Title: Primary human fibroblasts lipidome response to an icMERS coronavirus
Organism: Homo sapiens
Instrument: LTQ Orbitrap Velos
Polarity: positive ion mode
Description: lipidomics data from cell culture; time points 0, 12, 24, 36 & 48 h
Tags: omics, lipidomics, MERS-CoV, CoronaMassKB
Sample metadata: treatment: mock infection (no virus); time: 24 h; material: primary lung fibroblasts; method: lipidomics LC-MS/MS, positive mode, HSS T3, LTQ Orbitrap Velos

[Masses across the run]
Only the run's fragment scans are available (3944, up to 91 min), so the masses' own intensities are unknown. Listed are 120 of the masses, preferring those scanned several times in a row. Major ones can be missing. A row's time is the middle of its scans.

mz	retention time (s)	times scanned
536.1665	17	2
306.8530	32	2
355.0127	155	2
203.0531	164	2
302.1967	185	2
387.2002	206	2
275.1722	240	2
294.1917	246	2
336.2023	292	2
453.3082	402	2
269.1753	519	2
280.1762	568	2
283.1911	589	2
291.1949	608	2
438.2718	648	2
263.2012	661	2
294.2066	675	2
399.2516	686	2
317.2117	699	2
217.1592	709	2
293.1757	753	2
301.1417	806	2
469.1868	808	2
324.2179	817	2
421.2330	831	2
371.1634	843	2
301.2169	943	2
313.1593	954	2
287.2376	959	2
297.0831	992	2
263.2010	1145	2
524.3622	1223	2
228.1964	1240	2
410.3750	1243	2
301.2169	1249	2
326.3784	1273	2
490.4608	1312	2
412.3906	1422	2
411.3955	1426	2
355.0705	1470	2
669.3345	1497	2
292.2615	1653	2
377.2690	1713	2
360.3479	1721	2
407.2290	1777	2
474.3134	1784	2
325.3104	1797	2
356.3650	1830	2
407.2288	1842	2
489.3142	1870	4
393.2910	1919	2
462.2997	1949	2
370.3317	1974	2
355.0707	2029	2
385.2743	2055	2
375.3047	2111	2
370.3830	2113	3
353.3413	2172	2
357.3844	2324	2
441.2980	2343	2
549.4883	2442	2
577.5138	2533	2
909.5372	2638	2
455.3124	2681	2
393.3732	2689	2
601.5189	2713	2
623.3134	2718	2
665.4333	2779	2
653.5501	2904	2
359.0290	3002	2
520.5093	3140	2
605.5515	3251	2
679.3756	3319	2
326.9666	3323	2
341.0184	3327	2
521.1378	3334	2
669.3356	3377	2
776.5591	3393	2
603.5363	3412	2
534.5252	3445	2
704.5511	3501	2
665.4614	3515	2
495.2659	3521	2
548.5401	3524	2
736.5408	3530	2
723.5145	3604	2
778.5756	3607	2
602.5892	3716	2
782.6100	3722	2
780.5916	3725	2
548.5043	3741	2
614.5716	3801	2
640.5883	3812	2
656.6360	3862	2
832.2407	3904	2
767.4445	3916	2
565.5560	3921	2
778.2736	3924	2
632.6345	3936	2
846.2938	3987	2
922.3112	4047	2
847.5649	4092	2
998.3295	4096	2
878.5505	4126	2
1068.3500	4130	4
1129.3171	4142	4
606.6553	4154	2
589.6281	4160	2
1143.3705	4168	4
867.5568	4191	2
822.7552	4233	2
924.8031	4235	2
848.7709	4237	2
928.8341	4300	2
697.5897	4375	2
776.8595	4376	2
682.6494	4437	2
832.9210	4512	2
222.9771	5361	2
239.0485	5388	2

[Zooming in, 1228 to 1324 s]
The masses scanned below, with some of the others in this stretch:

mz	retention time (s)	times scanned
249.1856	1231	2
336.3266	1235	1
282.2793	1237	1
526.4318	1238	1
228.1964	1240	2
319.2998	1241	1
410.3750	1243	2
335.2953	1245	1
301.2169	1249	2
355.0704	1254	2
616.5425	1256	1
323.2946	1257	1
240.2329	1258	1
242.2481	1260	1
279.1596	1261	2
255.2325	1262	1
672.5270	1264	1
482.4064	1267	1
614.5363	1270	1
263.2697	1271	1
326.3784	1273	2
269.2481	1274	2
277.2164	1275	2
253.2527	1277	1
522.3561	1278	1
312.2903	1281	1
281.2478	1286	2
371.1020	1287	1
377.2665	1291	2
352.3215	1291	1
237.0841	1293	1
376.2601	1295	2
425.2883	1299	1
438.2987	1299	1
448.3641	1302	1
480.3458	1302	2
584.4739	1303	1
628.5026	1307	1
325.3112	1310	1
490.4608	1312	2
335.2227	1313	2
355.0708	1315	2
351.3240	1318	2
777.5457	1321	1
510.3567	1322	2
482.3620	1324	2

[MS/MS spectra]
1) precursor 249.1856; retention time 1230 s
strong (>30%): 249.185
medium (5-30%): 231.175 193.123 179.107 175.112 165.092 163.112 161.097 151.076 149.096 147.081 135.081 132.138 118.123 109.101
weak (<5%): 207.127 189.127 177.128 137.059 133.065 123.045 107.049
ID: Likely formula C16H24O2 ([M+H]+, ion C16H25O2+).
Peak assignments: 107.049 = C7H7O+ (loss of C9H18O); 109.101 = C8H13+ (loss of C8H12O2); 123.045 = C7H7O2+ (loss of C9H18); 133.065 = C9H9O+ (loss of C7H16O); 135.081 = C9H11O+ (loss of C7H14O); 137.059 = C8H9O2+ (loss of C8H16); 147.081 = C10H11O+ (loss of C6H14O); 149.096 = C10H13O+ (loss of C6H12O); 151.076 = C9H11O2+ (loss of C7H14); 161.097 = C11H13O+ (loss of C5H12O); 163.112 = C11H15O+ (loss of C5H10O); 165.092 = C10H13O2+ (loss of C6H12); 175.112 = C12H15O+ (loss of C4H10O); 177.128 = C12H17O+ (loss of C4H8O); 179.107 = C11H15O2+ (loss of C5H10); 189.127 = C13H17O+ (loss of C3H8O); 193.123 = C12H17O2+ (loss of C4H8); 231.175 = C16H23O+ (loss of H2O); 249.185 = precursor

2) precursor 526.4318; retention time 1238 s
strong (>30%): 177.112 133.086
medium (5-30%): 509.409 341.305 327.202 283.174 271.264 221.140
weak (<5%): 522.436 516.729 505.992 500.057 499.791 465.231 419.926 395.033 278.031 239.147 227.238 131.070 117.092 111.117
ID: Likely formula C27H56O8 ([M+NH4]+, ion C27H60NO8+). Likely class: Organooxygen compounds.
Peak assignments: 117.092 = C6H13O2+; 227.238 = C15H31O+; 271.264 = C17H35O2+; 327.202 = C14H31O8+ (loss of C13H29N)
Ranked candidates for C27H56O8 [M+NH4]+: CCCCCCCCCCCCCOCCOCCOCCOCCOCCOCCOCCO 17%; CCCCCCCCCCCC(C)OCCOCCOCCOCCOCCOCCOCCO (in silico) 9%; something else 74%

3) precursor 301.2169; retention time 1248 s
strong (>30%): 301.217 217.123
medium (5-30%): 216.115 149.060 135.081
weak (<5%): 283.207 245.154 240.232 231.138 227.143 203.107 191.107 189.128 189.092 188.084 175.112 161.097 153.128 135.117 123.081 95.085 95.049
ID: Ion formula C20H29O2+; adduct and structure open.
Peak assignments: 95.049 = C6H7O+; 95.085 = C7H11+; 135.081 = C9H11O+ (loss of C11H18O); 149.060 = C9H9O2+ (loss of C11H20); 161.097 = C11H13O+ (loss of C9H16O); 189.092 = C12H13O2+ (loss of C8H16); 189.128 = C13H17O+ (loss of C7H12O); 203.107 = C13H15O2+ (loss of C7H14); 216.115 = C14H16O2+•; 217.123 = C14H17O2+ (loss of C6H12); 227.143 = C16H19O+ (loss of C4H10O); 231.138 = C15H19O2+ (loss of C5H10); 245.154 = C16H21O2+ (loss of C4H8); 283.207 = C20H27O+ (loss of H2O); 301.217 = precursor

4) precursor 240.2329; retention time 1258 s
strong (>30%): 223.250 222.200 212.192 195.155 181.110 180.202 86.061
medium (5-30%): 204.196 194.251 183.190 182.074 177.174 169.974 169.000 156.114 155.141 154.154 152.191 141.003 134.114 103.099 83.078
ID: No confident formula. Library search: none.

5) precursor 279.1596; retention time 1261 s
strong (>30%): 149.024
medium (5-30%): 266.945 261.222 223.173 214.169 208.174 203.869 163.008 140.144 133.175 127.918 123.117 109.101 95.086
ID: Likely formula C16H22O4 ([M+H]+, ion C16H23O4+).
Peak assignments: 95.086 = C7H11+ (loss of C9H12O4); 109.101 = C8H13+ (loss of C8H10O4); 123.117 = C9H15+ (loss of C7H8O4); 149.024 = C8H5O3+ (loss of C8H18O)
Ranked candidates for C16H22O4 [M+H]+: Dibutyl phthalate, CCCCOC(=O)c1ccccc1C(=O)OCCCC 26%; Diisobutyl phthalate, CC(C)COC(=O)c1ccccc1C(=O)OCC(C)C 8%; Octyl hydrogen phthalate, CCCCCCCCOC(=O)c1ccccc1C(=O)O 6%; MEHP, CCCCC(CC)COC(=O)c1ccccc1C(=O)O 5%; di-sec-butyl phthalate, CCC(C)OC(=O)c1ccccc1C(=O)OC(C)CC 3%; something else 52%

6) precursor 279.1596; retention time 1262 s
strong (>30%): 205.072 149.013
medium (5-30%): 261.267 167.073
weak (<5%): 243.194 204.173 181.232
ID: Ion formula C16H23O4+; adduct and structure open. This scan alone may not settle the call. Much of the strong signal is not assigned to this ion.

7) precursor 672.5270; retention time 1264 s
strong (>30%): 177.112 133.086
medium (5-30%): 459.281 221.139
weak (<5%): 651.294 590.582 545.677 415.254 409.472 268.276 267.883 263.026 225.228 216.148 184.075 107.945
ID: Tentative composition C34H74NO11+. The call may need more than this one scan.
Peak assignments: 133.086 = C6H13O3+; 177.112 = C8H17O4+; 221.139 = C10H21O5+; 459.281 = C20H43O11+
Ranked candidates for C34H70O11 [M+NH4]+: CCCCCCCCCCCCCCOCCOCCOCCOCCOCCOCCOCCOCCOCCOCCO 31%; something else 69%

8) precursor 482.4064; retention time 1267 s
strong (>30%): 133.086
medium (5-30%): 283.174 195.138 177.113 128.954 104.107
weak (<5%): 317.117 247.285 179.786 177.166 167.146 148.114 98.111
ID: Likely formula C25H52O7 ([M+NH4]+, ion C25H56NO7+).
Peak assignments: 195.138 = C12H19O2+; 283.174 = C12H27O7+ (loss of C13H29N)
Ranked candidates for C25H52O7 [M+NH4]+: CCCCCCCCCCCCCOCCOCCOCCOCCOCCOCCO 24%; CCCCCCCCCCCC(C)OCCOCCOCCOCCOCCOCCO (in silico) 8%; something else 68%

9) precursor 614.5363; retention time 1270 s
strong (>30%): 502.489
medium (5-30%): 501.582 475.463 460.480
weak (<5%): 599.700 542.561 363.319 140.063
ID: Tentative composition C36H72NO6+. This scan alone may not settle the call. Much of the strong signal is not assigned to this ion.

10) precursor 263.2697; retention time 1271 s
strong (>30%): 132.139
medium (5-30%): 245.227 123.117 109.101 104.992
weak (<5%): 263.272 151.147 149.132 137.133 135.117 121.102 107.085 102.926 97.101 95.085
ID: Tentative composition C14H35N2O2+.
Peak assignments: 95.085 = C7H11+; 109.101 = C8H13+; 123.117 = C9H15+; 132.139 = C7H18NO+ (loss of C7H17NO); 263.272 = precursor

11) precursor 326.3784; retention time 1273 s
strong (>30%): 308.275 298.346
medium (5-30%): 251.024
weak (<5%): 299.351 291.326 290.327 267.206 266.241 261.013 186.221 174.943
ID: Tentative composition C22H48N+. This scan alone may not settle the call.
Peak assignments: 298.346 = C20H44N+ (loss of C2H4)

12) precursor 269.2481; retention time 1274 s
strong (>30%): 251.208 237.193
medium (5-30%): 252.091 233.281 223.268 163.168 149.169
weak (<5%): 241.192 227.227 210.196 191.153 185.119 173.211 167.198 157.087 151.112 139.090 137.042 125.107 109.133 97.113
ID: Ion formula C17H33O2+; adduct and structure open. This scan alone may not settle the call. Much of the strong signal is not assigned to this ion.

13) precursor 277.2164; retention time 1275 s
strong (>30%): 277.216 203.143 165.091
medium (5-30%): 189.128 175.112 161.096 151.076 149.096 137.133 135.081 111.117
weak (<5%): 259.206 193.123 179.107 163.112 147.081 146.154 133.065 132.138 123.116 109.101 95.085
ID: Ion formula C18H29O2+; adduct and structure open.
Peak assignments: 95.085 = C7H11+ (loss of C11H18O2); 109.101 = C8H13+ (loss of C10H16O2); 111.117 = C8H15+ (loss of C10H14O2); 123.116 = C9H15+ (loss of C9H14O2); 133.065 = C9H9O+ (loss of C9H20O); 135.081 = C9H11O+ (loss of C9H18O); 137.133 = C10H17+ (loss of C8H12O2); 147.081 = C10H11O+ (loss of C8H18O); 149.096 = C10H13O+ (loss of C8H16O); 151.076 = C9H11O2+ (loss of C9H18); 161.096 = C11H13O+ (loss of C7H16O); 163.112 = C11H15O+ (loss of C7H14O); 165.091 = C10H13O2+ (loss of C8H16); 175.112 = C12H15O+ (loss of C6H14O); 179.107 = C11H15O2+ (loss of C7H14); 189.128 = C13H17O+ (loss of C5H12O); 193.123 = C12H17O2+ (loss of C6H12); 203.143 = C14H19O+ (loss of C4H10O); 259.206 = C18H27O+ (loss of H2O); 277.216 = precursor

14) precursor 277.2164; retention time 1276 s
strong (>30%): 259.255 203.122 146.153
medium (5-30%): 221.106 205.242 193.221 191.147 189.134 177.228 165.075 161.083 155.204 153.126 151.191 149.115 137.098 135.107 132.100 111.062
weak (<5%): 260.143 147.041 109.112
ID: Ion formula C18H29O2+; adduct and structure open. This scan alone may not settle the call. Much of the strong signal is not assigned to this ion.

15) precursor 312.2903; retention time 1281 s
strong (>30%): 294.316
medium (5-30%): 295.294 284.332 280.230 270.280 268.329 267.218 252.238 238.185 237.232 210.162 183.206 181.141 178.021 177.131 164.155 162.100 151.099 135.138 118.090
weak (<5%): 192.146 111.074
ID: Tentative composition C19H38NO2+. Much of the strong signal is not assigned to this ion.

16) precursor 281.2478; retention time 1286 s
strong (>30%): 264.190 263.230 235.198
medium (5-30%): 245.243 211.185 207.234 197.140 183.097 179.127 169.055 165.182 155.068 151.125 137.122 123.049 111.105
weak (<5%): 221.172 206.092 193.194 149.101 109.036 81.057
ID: Ion formula C18H33O2+; adduct and structure open. This scan alone may not settle the call. Much of the strong signal is not assigned to this ion.

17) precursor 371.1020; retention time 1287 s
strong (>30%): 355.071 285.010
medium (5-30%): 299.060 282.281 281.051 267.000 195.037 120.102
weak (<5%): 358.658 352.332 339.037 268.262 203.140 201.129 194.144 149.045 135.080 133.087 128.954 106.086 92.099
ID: Reads as siloxane background ion. This scan alone may not settle the call.

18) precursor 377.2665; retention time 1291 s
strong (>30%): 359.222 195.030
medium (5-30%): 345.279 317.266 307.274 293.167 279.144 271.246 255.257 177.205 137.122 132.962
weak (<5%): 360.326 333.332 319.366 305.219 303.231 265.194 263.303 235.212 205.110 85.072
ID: Tentative composition C21H38NaO4+. This scan alone may not settle the call. Much of the strong signal is not assigned to this ion.

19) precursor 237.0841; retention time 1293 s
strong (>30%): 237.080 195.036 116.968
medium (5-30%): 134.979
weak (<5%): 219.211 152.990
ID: Probably not a sample metabolite as such: calcium adduct ion, CaC8H21O3S+.

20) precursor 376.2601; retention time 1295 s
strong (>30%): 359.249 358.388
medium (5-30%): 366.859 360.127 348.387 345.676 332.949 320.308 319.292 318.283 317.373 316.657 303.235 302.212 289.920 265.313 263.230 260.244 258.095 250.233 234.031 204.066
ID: Tentative composition C21H34N3O3+. This scan alone may not settle the call. Much of the strong signal is not assigned to this ion.

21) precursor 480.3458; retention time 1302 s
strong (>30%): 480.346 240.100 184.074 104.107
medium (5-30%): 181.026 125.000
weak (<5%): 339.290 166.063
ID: Likely formula C24H50NO6P ([M+H]+, ion C24H51NO6P+).
Peak assignments: 104.107 = C5H14NO+; 125.000 = C2H6O4P+; 166.063 = C5H13NO3P+; 181.026 = C5H10O5P+; 184.074 = C5H15NO4P+; 240.100 = C8H19NO5P+; 339.290 = C21H39O3+; 480.346 = precursor

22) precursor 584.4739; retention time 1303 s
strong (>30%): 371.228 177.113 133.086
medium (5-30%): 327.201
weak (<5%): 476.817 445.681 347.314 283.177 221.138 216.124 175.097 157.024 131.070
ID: Tentative composition C30H66NO9+.
Peak assignments: 133.086 = C6H13O3+; 177.113 = C8H17O4+; 327.201 = C14H31O8+; 371.228 = C16H35O9+
Ranked candidates for C30H62O9 [M+NH4]+: CCCCCCCCCCCCCCOCCOCCOCCOCCOCCOCCOCCOCCO 47%; something else 53%

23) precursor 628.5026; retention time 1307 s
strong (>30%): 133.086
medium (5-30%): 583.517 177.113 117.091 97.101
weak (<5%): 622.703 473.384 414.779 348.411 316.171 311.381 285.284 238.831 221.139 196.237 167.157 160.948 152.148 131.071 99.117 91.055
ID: Likely formula C32H66O10 ([M+NH4]+, ion C32H70NO10+). Likely class: Organooxygen compounds.
Peak assignments: 97.101 = C7H13+; 117.091 = C6H13O2+; 133.086 = C6H13O3+; 177.113 = C8H17O4+
Ranked candidates for C32H66O10 [M+NH4]+: CCCCCCCCCCCCCCOCCOCCOCCOCCOCCOCCOCCOCCOCCO 50%; something else 50%

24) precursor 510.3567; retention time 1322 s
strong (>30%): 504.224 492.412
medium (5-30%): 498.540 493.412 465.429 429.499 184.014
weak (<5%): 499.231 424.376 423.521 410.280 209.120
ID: Tentative composition C25H53NO7P+. Much of the strong signal is not assigned to this ion.

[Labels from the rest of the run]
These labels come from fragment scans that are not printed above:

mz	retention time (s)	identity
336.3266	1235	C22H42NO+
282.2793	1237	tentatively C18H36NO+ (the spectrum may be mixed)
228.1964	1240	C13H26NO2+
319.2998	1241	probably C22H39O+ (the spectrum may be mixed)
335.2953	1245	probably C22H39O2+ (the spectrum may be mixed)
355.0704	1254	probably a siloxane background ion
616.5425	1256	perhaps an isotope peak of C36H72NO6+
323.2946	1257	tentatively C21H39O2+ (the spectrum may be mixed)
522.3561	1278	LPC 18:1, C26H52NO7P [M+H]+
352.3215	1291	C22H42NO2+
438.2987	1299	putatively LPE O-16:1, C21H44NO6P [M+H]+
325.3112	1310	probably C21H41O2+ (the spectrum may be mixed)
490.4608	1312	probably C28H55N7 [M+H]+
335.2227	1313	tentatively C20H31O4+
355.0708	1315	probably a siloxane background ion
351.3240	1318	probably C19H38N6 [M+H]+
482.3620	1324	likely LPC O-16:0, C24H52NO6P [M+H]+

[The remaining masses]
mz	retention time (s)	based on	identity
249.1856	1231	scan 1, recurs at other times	probably C16H24O2 [M+H]+ (perhaps background, or a peak's tail)
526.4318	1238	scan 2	probably C27H56O8 [M+NH4]+
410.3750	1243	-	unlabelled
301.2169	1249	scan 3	C20H29O2+
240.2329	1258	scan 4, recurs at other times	unlabelled (perhaps background, or a peak's tail)
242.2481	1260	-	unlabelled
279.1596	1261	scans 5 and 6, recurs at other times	probably C16H22O4 [M+H]+ (perhaps background, or a peak's tail)
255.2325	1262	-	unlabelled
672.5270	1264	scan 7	tentatively C34H74NO11+
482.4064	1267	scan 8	probably C25H52O7 [M+NH4]+
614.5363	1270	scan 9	tentatively C36H72NO6+ (the spectrum may be mixed)
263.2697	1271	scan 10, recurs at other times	tentatively C14H35N2O2+ (perhaps background, or a peak's tail)
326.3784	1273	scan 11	tentatively C22H48N+
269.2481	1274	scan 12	probably C17H33O2+ (the spectrum may be mixed)
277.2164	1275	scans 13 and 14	C18H29O2+
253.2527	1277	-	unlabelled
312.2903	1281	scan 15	tentatively C19H38NO2+ (the spectrum may be mixed)
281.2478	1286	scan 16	probably C18H33O2+ (the spectrum may be mixed)
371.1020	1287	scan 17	probably a siloxane background ion
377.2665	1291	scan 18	tentatively C21H38NaO4+ (the spectrum may be mixed)
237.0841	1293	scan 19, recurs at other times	probably a calcium adduct ion (perhaps background, or a peak's tail)
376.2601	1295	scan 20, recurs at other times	tentatively C21H34N3O3+ (the spectrum may be mixed) (perhaps background, or a peak's tail)
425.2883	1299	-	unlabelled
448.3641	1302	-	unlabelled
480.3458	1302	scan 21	probably C24H50NO6P [M+H]+
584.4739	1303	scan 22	tentatively C30H66NO9+
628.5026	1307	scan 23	probably C32H66O10 [M+NH4]+
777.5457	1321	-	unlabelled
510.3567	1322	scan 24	tentatively C25H53NO7P+ (the spectrum may be mixed)